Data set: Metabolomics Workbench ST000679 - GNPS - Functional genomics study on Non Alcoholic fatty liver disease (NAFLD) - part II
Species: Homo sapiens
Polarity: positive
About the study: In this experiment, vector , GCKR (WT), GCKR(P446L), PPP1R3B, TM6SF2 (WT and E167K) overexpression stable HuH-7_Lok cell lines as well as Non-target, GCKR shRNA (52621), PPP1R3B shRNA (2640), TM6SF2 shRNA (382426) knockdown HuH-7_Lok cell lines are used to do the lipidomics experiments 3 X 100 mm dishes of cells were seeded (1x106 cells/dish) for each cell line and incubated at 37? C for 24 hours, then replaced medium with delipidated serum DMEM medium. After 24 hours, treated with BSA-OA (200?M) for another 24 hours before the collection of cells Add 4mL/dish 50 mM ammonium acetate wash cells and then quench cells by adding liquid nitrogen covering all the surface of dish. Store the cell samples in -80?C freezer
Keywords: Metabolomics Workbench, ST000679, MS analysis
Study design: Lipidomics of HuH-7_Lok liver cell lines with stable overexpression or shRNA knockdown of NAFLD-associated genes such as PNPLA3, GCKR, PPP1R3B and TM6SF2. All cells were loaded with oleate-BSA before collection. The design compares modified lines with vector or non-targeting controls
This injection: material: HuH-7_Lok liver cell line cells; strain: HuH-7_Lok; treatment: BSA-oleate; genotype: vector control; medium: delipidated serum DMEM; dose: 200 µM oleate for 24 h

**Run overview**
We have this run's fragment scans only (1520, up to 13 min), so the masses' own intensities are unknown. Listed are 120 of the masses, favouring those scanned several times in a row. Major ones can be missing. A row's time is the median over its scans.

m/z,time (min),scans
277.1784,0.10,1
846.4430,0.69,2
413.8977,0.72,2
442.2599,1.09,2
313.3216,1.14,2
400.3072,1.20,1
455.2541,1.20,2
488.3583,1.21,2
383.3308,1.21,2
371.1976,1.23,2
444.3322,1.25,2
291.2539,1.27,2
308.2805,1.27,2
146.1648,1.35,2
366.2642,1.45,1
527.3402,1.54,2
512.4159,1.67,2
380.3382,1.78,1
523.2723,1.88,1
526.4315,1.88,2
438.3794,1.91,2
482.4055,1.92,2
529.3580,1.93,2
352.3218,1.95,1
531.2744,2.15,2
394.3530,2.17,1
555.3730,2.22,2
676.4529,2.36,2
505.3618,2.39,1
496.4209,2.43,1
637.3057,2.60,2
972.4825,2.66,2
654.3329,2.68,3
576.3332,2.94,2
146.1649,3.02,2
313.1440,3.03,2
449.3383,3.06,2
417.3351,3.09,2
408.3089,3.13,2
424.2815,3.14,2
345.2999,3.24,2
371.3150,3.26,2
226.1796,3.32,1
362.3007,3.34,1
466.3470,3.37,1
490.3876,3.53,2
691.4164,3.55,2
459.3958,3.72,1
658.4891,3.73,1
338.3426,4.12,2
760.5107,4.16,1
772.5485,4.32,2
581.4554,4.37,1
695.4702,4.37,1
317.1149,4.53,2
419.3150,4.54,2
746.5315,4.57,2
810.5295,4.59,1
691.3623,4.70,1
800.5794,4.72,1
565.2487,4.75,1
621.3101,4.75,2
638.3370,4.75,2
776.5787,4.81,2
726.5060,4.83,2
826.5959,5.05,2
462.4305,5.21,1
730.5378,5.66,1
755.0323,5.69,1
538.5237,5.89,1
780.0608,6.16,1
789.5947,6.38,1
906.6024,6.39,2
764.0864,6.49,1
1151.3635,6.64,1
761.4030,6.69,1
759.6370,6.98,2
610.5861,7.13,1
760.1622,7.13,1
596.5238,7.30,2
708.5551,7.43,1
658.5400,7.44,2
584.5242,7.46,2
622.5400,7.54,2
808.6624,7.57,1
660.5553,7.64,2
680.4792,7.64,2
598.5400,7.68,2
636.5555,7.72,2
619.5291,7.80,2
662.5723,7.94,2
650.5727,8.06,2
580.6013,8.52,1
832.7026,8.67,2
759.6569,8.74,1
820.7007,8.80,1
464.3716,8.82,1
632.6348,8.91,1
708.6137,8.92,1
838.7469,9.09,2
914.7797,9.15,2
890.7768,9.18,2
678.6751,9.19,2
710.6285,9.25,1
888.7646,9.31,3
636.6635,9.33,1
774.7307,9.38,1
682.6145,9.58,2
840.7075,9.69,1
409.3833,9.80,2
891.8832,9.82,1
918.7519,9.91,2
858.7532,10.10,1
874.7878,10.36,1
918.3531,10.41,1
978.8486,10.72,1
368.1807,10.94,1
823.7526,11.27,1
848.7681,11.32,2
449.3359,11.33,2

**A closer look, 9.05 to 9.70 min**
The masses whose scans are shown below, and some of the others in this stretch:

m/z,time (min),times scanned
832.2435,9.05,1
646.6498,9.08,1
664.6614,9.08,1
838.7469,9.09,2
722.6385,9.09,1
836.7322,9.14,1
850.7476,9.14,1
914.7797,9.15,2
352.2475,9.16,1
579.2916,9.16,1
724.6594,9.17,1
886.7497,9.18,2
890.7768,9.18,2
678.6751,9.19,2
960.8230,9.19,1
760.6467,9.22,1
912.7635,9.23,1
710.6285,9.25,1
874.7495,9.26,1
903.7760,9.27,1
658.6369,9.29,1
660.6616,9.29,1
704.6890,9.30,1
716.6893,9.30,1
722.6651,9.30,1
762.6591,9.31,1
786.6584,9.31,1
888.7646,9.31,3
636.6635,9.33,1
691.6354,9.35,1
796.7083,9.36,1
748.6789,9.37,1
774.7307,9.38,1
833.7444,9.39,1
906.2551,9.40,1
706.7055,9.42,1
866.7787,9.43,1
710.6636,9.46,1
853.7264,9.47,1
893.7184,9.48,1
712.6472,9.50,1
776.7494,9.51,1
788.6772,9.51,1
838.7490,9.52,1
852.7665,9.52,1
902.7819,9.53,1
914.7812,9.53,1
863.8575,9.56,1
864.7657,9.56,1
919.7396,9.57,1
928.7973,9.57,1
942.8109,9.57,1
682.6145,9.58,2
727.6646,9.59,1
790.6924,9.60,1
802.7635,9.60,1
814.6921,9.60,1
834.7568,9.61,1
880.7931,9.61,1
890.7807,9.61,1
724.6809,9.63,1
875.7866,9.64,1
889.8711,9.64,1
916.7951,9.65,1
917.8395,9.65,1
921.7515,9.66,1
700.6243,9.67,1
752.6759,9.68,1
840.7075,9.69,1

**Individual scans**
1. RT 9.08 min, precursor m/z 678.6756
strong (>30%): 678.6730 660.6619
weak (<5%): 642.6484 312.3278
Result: C44H88NO3+; most likely C44H87NO3 as [M+H]+. No structure assigned. A better scan would help confirm this.
Fragment ions: 678.6730 precursor; 660.6619 C44H86NO2+ loss of H2O

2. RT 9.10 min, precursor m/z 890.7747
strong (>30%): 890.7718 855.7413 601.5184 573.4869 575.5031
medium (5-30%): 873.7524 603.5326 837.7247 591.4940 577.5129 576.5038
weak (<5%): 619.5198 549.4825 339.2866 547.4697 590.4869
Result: Ion formula probably C55H102NO7+. The selected precursor is its M+2 isotope peak.

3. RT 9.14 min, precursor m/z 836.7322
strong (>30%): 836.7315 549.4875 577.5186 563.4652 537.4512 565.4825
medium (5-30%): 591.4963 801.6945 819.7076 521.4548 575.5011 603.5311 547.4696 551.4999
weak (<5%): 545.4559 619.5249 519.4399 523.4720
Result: C51H98NO7+; most likely C51H94O7 as [M+NH4]+. No structure assigned. Class: Glycerolipids.
Fragment ions: 836.7315 precursor; 819.7076 C51H95O7+ loss of NH3; 801.6945 C51H93O6+ loss of H2O + NH3; 603.5311 C39H71O4+; 591.4963 C37H67O5+; 577.5186 C37H69O4+; 575.5011 C37H67O4+; 565.4825 C35H65O5+; 563.4652 C35H63O5+; 551.4999 C35H67O4+; 549.4875 C35H65O4+; 547.4696 C35H63O4+; 537.4512 C33H61O5+; 523.4720 C33H63O4+; 521.4548 C33H61O4+; 519.4399 C33H59O4+

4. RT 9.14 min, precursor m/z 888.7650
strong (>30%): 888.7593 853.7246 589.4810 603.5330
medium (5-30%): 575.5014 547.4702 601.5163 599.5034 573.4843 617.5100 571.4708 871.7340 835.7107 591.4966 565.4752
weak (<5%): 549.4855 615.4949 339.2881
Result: C55H102NO7+; most likely C55H98O7 as [M+NH4]+. No structure assigned. Class: Glycerolipids.
Fragment ions: 888.7593 precursor; 871.7340 C55H99O7+ loss of NH3; 853.7246 C55H97O6+ loss of H2O + NH3; 617.5100 C39H69O5+; 615.4949 C39H67O5+; 603.5330 C39H71O4+; 601.5163 C39H69O4+; 599.5034 C39H67O4+; 591.4966 C37H67O5+; 589.4810 C37H65O5+; 575.5014 C37H67O4+; 573.4843 C37H65O4+; 571.4708 C37H63O4+; 549.4855 C35H65O4+; 547.4702 C35H63O4+; 339.2881 C21H39O3+

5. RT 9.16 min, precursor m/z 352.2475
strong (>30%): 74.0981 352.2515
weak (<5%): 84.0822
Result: Ion formula probably C20H34NO4+. The call may need more than this one scan.

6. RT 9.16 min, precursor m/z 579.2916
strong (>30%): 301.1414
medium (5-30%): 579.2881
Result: Ion formula probably C32H44NaO8+. A better scan would help confirm this.

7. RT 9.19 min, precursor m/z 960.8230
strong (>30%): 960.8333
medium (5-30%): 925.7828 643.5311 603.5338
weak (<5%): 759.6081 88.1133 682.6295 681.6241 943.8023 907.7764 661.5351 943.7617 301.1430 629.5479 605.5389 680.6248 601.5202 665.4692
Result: Ion formula probably C59H110NO8+.
Fragment ions: 960.8333 precursor; 925.7828 C59H105O7+ loss of H2O + NH3; 907.7764 C59H103O6+ loss of 2 H2O + NH3; 682.6295 C46H82O3+•; 643.5311 C41H71O5+; 629.5479 C41H73O4+; 603.5338 C39H71O4+; 601.5202 C39H69O4+; 301.1430 C18H21O4+

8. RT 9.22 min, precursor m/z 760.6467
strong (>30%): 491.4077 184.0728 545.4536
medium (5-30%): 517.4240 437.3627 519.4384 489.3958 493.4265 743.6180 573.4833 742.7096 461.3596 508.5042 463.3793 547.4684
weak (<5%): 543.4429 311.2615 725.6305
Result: [M+NH4]+ of TG 44:4, C47H82O6 (rule-based lipid annotation).
Fragment ions: 743.6180 C47H83O6+ loss of NH3; 547.4684 C35H63O4+; 545.4536 C35H61O4+; 543.4429 C35H59O4+; 519.4384 C33H59O4+; 517.4240 C33H57O4+; 493.4265 C31H57O4+; 491.4077 C31H55O4+; 489.3958 C31H53O4+; 463.3793 C29H51O4+; 461.3596 C29H49O4+; 437.3627 C27H49O4+

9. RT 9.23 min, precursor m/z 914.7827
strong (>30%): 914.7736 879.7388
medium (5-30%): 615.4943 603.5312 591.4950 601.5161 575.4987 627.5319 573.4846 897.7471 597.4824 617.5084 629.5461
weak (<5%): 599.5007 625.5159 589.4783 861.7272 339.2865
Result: No confident formula. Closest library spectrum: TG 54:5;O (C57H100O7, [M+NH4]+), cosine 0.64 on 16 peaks; too weak to name it.

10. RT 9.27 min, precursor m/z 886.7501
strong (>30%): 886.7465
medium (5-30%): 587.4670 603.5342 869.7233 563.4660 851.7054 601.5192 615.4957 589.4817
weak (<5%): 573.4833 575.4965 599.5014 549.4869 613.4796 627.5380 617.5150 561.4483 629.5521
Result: Ion formula probably C55H100NO7+.
Fragment ions: 886.7465 precursor; 869.7233 C55H97O7+ loss of NH3; 629.5521 C41H73O4+; 627.5380 C41H71O4+; 617.5150 C39H69O5+; 615.4957 C39H67O5+; 613.4796 C39H65O5+; 603.5342 C39H71O4+; 601.5192 C39H69O4+; 599.5014 C39H67O4+; 589.4817 C37H65O5+; 587.4670 C37H63O5+; 563.4660 C35H63O5+; 561.4483 C35H61O5+; 549.4869 C35H65O4+

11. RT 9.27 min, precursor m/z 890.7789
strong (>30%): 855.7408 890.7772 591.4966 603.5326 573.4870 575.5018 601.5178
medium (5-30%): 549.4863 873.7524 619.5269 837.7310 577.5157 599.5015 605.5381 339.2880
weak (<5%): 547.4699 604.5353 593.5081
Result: Ion formula probably C55H104NO7+.
Fragment ions: 890.7772 precursor; 873.7524 C55H101O7+ loss of NH3; 855.7408 C55H99O6+ loss of H2O + NH3; 837.7310 C55H97O5+ loss of 2 H2O + NH3; 619.5269 C39H71O5+; 603.5326 C39H71O4+; 601.5178 C39H69O4+; 591.4966 C37H67O5+; 577.5157 C37H69O4+; 575.5018 C37H67O4+; 573.4870 C37H65O4+; 549.4863 C35H65O4+; 547.4699 C35H63O4+; 339.2880 C21H39O3+

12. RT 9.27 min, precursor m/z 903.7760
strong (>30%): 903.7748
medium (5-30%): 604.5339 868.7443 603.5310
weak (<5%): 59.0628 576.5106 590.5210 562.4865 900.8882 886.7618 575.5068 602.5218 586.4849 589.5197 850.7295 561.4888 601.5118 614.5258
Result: Ion formula probably C55H103N2O7+. Another ion of the same compound would help confirm this.

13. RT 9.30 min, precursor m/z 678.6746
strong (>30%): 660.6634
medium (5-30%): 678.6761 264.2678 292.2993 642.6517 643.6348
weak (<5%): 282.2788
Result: A weak lead: Cer 44:1;O2, C44H87NO3, [M+H]+.
Fragment ions: 678.6761 precursor; 660.6634 C44H86NO2+ loss of H2O; 643.6348 C44H83O2+ loss of H2O + NH3; 642.6517 C44H84NO+ loss of 2 H2O; 292.2993 C20H38N+; 282.2788 C18H36NO+; 264.2678 C18H34N+

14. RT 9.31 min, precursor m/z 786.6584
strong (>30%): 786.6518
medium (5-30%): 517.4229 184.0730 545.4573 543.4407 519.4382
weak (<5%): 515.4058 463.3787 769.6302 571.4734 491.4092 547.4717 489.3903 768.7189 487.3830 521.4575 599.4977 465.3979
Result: [M+NH4]+ of TG 46:5, C49H84O6 (rule-based lipid annotation).
Fragment ions: 786.6518 precursor; 769.6302 C49H85O6+ loss of NH3; 571.4734 C37H63O4+; 547.4717 C35H63O4+; 545.4573 C35H61O4+; 543.4407 C35H59O4+; 519.4382 C33H59O4+; 517.4229 C33H57O4+; 491.4092 C31H55O4+; 463.3787 C29H51O4+

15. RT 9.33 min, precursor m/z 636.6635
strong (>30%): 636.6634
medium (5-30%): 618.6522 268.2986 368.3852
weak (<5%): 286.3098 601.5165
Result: Tentatively N-[(2S,3R)-3-hydroxyoctadecan-2-yl]tetracosanamide, CCCCCCCCCCCCCCCCCCCCCCCC(=O)NC(C)C(O)CCCCCCCCCCCCCCC or a related isomer (C42H85NO2, [M+H]+).
Fragment ions: 636.6634 precursor; 618.6522 C42H84NO+ loss of H2O; 286.3098 C18H40NO+; 268.2986 C18H38N+

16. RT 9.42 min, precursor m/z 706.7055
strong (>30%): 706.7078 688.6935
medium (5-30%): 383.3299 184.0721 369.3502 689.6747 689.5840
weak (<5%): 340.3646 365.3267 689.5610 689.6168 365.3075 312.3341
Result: Likely the lipid Cer 46:1;O2 (C46H91NO3, [M+H]+).
Fragment ions: 706.7078 precursor; 688.6935 C46H90NO2+ loss of H2O; 369.3502 C27H45+

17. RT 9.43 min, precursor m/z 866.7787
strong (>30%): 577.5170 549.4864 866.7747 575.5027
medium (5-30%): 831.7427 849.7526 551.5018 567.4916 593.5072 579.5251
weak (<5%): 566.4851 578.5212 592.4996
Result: C53H104NO7+; most likely C53H100O7 as [M+NH4]+. No structure assigned.
Fragment ions: 866.7747 precursor; 849.7526 C53H101O7+ loss of NH3; 831.7427 C53H99O6+ loss of H2O + NH3; 577.5170 C37H69O4+; 551.5018 C35H67O4+; 549.4864 C35H65O4+

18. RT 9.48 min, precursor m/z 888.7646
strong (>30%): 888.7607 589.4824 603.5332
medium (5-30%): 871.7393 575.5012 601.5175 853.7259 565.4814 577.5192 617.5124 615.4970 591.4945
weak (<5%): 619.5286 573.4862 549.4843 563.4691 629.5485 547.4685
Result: C55H102NO7+; most likely C55H98O7 as [M+NH4]+. No structure assigned. Class: Glycerolipids.
Fragment ions: 888.7607 precursor; 871.7393 C55H99O7+ loss of NH3; 853.7259 C55H97O6+ loss of H2O + NH3; 629.5485 C41H73O4+; 619.5286 C39H71O5+; 617.5124 C39H69O5+; 615.4970 C39H67O5+; 603.5332 C39H71O4+; 601.5175 C39H69O4+; 591.4945 C37H67O5+; 589.4824 C37H65O5+; 577.5192 C37H69O4+; 575.5012 C37H67O4+; 573.4862 C37H65O4+; 565.4814 C35H65O5+; 563.4691 C35H63O5+; 549.4843 C35H65O4+; 547.4685 C35H63O4+

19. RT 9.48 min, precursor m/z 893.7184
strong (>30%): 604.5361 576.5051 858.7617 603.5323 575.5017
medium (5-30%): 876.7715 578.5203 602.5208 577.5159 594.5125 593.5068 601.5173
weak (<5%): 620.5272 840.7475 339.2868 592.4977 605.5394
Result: Elutes with scan 17, and the two masses fit one molecule, C53H100O7, as [M+NH4]+ there and [M+2Na-H]+ here. Going by this scan only: Ion formula probably C55H98NaO7+.

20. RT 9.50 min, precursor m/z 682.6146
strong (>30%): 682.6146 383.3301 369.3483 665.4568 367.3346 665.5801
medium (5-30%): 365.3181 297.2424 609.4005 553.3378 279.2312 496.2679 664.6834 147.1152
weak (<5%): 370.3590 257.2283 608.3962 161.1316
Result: Likely the lipid CE 18:2;O (C45H76O3, [M+NH4]+).

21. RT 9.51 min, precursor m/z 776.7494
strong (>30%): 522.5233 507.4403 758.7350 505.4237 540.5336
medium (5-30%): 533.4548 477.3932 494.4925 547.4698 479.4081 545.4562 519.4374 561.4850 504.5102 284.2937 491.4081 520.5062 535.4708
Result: Tentatively CCCCCCCCCCCCCC=CC(O)C(COC(=O)CCCCCCCCCCCCCCC)NC(=O)CCCCCCCCCCCCCCC or a related isomer (C50H97NO4, [M+H]+). Class: Fatty Acyls. A better scan would help confirm this.
Fragment ions: 758.7350 C50H96NO3+ loss of H2O; 540.5336 C34H70NO3+; 535.4708 C34H63O4+; 522.5233 C34H68NO2+; 520.5062 C34H66NO2+; 507.4403 C32H59O4+; 494.4925 C32H64NO2+; 479.4081 C30H55O4+; 284.2937 C18H38NO+

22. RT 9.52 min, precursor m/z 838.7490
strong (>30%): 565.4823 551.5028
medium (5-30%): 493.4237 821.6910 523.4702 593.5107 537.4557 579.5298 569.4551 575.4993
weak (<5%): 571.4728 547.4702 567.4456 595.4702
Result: Ion formula probably C51H100NO7+.
Fragment ions: 593.5107 C37H69O5+; 565.4823 C35H65O5+; 551.5028 C35H67O4+; 523.4702 C33H63O4+; 493.4237 C31H57O4+

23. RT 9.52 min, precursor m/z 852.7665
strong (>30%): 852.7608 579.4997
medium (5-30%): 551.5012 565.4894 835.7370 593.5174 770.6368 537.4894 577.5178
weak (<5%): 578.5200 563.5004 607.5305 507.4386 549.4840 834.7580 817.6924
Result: Ion formula probably C52H102NO7+.
Fragment ions: 852.7608 precursor; 835.7370 C52H99O7+ loss of NH3; 607.5305 C38H71O5+; 593.5174 C37H69O5+; 579.4997 C36H67O5+; 577.5178 C37H69O4+; 563.5004 C36H67O4+; 551.5012 C35H67O4+; 549.4840 C35H65O4+; 537.4894 C34H65O4+; 507.4386 C32H59O4+

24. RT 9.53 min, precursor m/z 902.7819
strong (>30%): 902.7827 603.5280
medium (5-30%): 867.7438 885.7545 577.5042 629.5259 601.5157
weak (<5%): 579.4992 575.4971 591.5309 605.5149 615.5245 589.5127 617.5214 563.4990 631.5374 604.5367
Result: Ion formula probably C56H104NO7+.
Fragment ions: 902.7827 precursor; 885.7545 C56H101O7+ loss of NH3; 867.7438 C56H99O6+ loss of H2O + NH3; 605.5149 C38H69O5+; 601.5157 C39H69O4+; 591.5309 C38H71O4+; 579.4992 C36H67O5+; 577.5042 C33H69O7+

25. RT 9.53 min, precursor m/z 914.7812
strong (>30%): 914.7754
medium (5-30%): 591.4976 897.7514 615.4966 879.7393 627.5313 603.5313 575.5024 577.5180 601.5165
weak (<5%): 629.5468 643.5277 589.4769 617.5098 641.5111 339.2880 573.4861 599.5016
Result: Ion formula probably C57H104NO7+.
Fragment ions: 914.7754 precursor; 897.7514 C57H101O7+ loss of NH3; 879.7393 C57H99O6+ loss of H2O + NH3; 643.5277 C41H71O5+; 641.5111 C41H69O5+; 629.5468 C41H73O4+; 627.5313 C41H71O4+; 617.5098 C39H69O5+; 615.4966 C39H67O5+; 603.5313 C39H71O4+; 601.5165 C39H69O4+; 599.5016 C39H67O4+; 591.4976 C37H67O5+; 577.5180 C37H69O4+; 575.5024 C37H67O4+; 573.4861 C37H65O4+; 339.2880 C21H39O3+

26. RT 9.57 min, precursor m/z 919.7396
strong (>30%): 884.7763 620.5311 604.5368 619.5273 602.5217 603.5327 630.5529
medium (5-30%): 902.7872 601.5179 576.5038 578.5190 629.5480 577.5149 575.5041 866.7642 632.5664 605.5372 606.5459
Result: Ion formula C57H100NaO7+; adduct and structure open. Class: Glycerolipids. Another ion of the same compound would help confirm this.
Fragment ions: 577.5149 C35H70NaO4+

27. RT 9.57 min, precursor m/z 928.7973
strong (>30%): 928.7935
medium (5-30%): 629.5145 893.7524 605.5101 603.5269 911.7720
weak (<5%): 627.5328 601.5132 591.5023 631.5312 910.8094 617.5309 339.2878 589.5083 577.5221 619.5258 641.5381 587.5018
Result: Losses from the precursor: NH3 to 911.7720. No confident formula. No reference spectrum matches. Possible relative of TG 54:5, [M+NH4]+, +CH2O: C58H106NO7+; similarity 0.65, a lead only.

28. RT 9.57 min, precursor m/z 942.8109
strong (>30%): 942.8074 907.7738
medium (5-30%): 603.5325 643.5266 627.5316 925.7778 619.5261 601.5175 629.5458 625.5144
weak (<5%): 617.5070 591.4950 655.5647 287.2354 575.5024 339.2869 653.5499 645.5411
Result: C59H108NO7+; most likely C59H104O7 as [M+NH4]+. No structure assigned.
Fragment ions: 942.8074 precursor; 907.7738 C59H103O6+ loss of H2O + NH3; 655.5647 C43H75O4+; 653.5499 C43H73O4+; 643.5266 C41H71O5+; 627.5316 C41H71O4+; 619.5261 C39H71O5+; 603.5325 C39H71O4+; 601.5175 C39H69O4+; 591.4950 C37H67O5+; 575.5024 C37H67O4+; 287.2354 C20H31O+

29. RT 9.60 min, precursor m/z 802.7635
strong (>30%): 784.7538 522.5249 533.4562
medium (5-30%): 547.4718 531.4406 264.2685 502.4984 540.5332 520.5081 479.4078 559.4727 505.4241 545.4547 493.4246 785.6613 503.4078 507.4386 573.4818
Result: C52H100NO4+; most likely C52H99NO4 as [M+H]+. No structure assigned.
Possible structures for C52H99NO4 [M+H]+ (probability): CCCCCCCCC=CCCCCCCCC(=O)OCC(NC(=O)CCCCCCCCCCCCCCC)C(O)C=CCCCCCCCCCCCCC, p=0.37; CCCCCCCCC=CCCCCCCCC(=O)NC(COC(=O)CCCCCCCCCCCCCCC)C(O)C=CCCCCCCCCCCCCC, p=0.06; not listed, p=0.57
Fragment ions: 784.7538 C52H98NO3+ loss of H2O; 547.4718 C35H63O4+; 540.5332 C34H70NO3+; 533.4562 C34H61O4+; 522.5249 C34H68NO2+; 520.5081 C34H66NO2+; 507.4386 C32H59O4+; 505.4241 C32H57O4+; 502.4984 C34H64NO+; 493.4246 C31H57O4+; 479.4078 C30H55O4+; 264.2685 C18H34N+

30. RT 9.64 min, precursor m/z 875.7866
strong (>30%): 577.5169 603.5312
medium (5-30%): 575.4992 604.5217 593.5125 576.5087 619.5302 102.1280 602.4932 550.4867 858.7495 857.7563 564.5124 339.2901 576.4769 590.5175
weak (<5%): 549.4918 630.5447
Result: Ion formula probably C55H104NO6+.

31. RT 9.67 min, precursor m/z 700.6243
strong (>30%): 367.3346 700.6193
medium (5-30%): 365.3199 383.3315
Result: Tentative formulas, best first: C45H82NO4+, score 0.82. Assuming C45H82NO4+: assigned product ions: 383.3315 C27H43O+, 367.3346 C27H43+, 365.3199 C27H41+. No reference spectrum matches.

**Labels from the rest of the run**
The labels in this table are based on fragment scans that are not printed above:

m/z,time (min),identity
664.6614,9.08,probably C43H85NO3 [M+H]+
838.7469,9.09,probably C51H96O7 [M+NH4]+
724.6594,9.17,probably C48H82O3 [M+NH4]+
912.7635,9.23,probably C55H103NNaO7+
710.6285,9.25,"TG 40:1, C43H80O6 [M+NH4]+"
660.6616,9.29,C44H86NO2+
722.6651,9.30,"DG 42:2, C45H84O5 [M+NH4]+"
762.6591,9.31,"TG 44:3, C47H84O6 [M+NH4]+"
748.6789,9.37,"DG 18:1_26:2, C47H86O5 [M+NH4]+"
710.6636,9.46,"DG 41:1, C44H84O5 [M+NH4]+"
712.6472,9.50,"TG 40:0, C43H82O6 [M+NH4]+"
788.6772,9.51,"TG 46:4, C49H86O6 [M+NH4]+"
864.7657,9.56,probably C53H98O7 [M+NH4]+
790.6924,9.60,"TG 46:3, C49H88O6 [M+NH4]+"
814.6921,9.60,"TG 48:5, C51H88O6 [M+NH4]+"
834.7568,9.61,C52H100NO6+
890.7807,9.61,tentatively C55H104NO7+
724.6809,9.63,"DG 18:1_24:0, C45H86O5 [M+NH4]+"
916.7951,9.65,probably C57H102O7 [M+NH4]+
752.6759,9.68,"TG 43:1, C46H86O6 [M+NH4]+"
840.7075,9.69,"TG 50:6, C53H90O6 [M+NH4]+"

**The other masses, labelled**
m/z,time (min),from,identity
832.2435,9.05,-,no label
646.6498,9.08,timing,probably [M+H-H2O]+ of the molecule that gives 664.6614 (C43H85NO3)
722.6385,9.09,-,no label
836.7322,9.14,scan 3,probably C51H94O7 [M+NH4]+
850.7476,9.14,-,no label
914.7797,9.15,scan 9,no label
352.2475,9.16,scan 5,tentatively C20H34NO4+
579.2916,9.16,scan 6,tentatively C32H44NaO8+
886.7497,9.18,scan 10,tentatively C55H100NO7+
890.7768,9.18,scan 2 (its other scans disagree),perhaps an isotope peak of C55H102NO7+
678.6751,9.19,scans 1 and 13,"tentatively Cer 44:1;O2, C44H87NO3 [M+H]+"
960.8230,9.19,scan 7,tentatively C59H110NO8+
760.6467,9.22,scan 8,"TG 44:4, C47H82O6 [M+NH4]+"
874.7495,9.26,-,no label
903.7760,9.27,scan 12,tentatively C55H103N2O7+
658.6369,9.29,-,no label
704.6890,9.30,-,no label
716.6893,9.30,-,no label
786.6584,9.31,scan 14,"TG 46:5, C49H84O6 [M+NH4]+"
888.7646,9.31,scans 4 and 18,probably C55H98O7 [M+NH4]+
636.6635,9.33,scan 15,"tentatively N-[(2S,3R)-3-hydroxyoctadecan-2-yl]tetracosanamide or an isomer, C42H85NO2 [M+H]+"
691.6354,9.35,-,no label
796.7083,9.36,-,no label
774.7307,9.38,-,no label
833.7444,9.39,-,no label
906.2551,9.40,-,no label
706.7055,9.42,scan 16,"likely Cer 46:1;O2, C46H91NO3 [M+H]+"
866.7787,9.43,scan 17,probably C53H100O7 [M+NH4]+
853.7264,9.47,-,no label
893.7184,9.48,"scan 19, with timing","tentatively C55H98NaO7+, though it may just be [M+2Na-H]+ of the molecule that gives 866.7787 (C53H100O7)"
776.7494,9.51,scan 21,"tentatively CCCCCCCCCCCCCC=CC(O)C(COC(=O)CCCCCCCCCCCCCCC)NC(=O)CCCCCCCCCCCCCCC or an isomer, C50H97NO4 [M+H]+"
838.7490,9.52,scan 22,tentatively C51H100NO7+
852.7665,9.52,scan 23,tentatively C52H102NO7+
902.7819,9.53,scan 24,tentatively C56H104NO7+
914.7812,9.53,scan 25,tentatively C57H104NO7+
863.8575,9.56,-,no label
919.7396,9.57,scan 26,probably C57H100NaO7+
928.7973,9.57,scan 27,no label
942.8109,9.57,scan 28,probably C59H104O7 [M+NH4]+
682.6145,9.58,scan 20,"likely CE 18:2;O, C45H76O3 [M+NH4]+"
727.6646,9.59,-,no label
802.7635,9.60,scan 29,probably C52H99NO4 [M+H]+
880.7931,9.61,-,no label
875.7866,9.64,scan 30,perhaps an isotope peak of C55H104NO6+
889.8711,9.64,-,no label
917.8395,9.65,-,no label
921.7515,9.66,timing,probably [M+Na]+ of the molecule that gives 916.7951 (C57H102O7)
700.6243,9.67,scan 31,no label

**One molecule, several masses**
- At 9.08 min, 2 masses probably come from one molecule, C43H85NO3: 664.6614 [M+H]+ and 646.6498 [M+H-H2O]+.
- At 9.65 min, 2 masses probably come from one molecule, C57H102O7: 916.7951 [M+NH4]+ and 921.7515 [M+Na]+.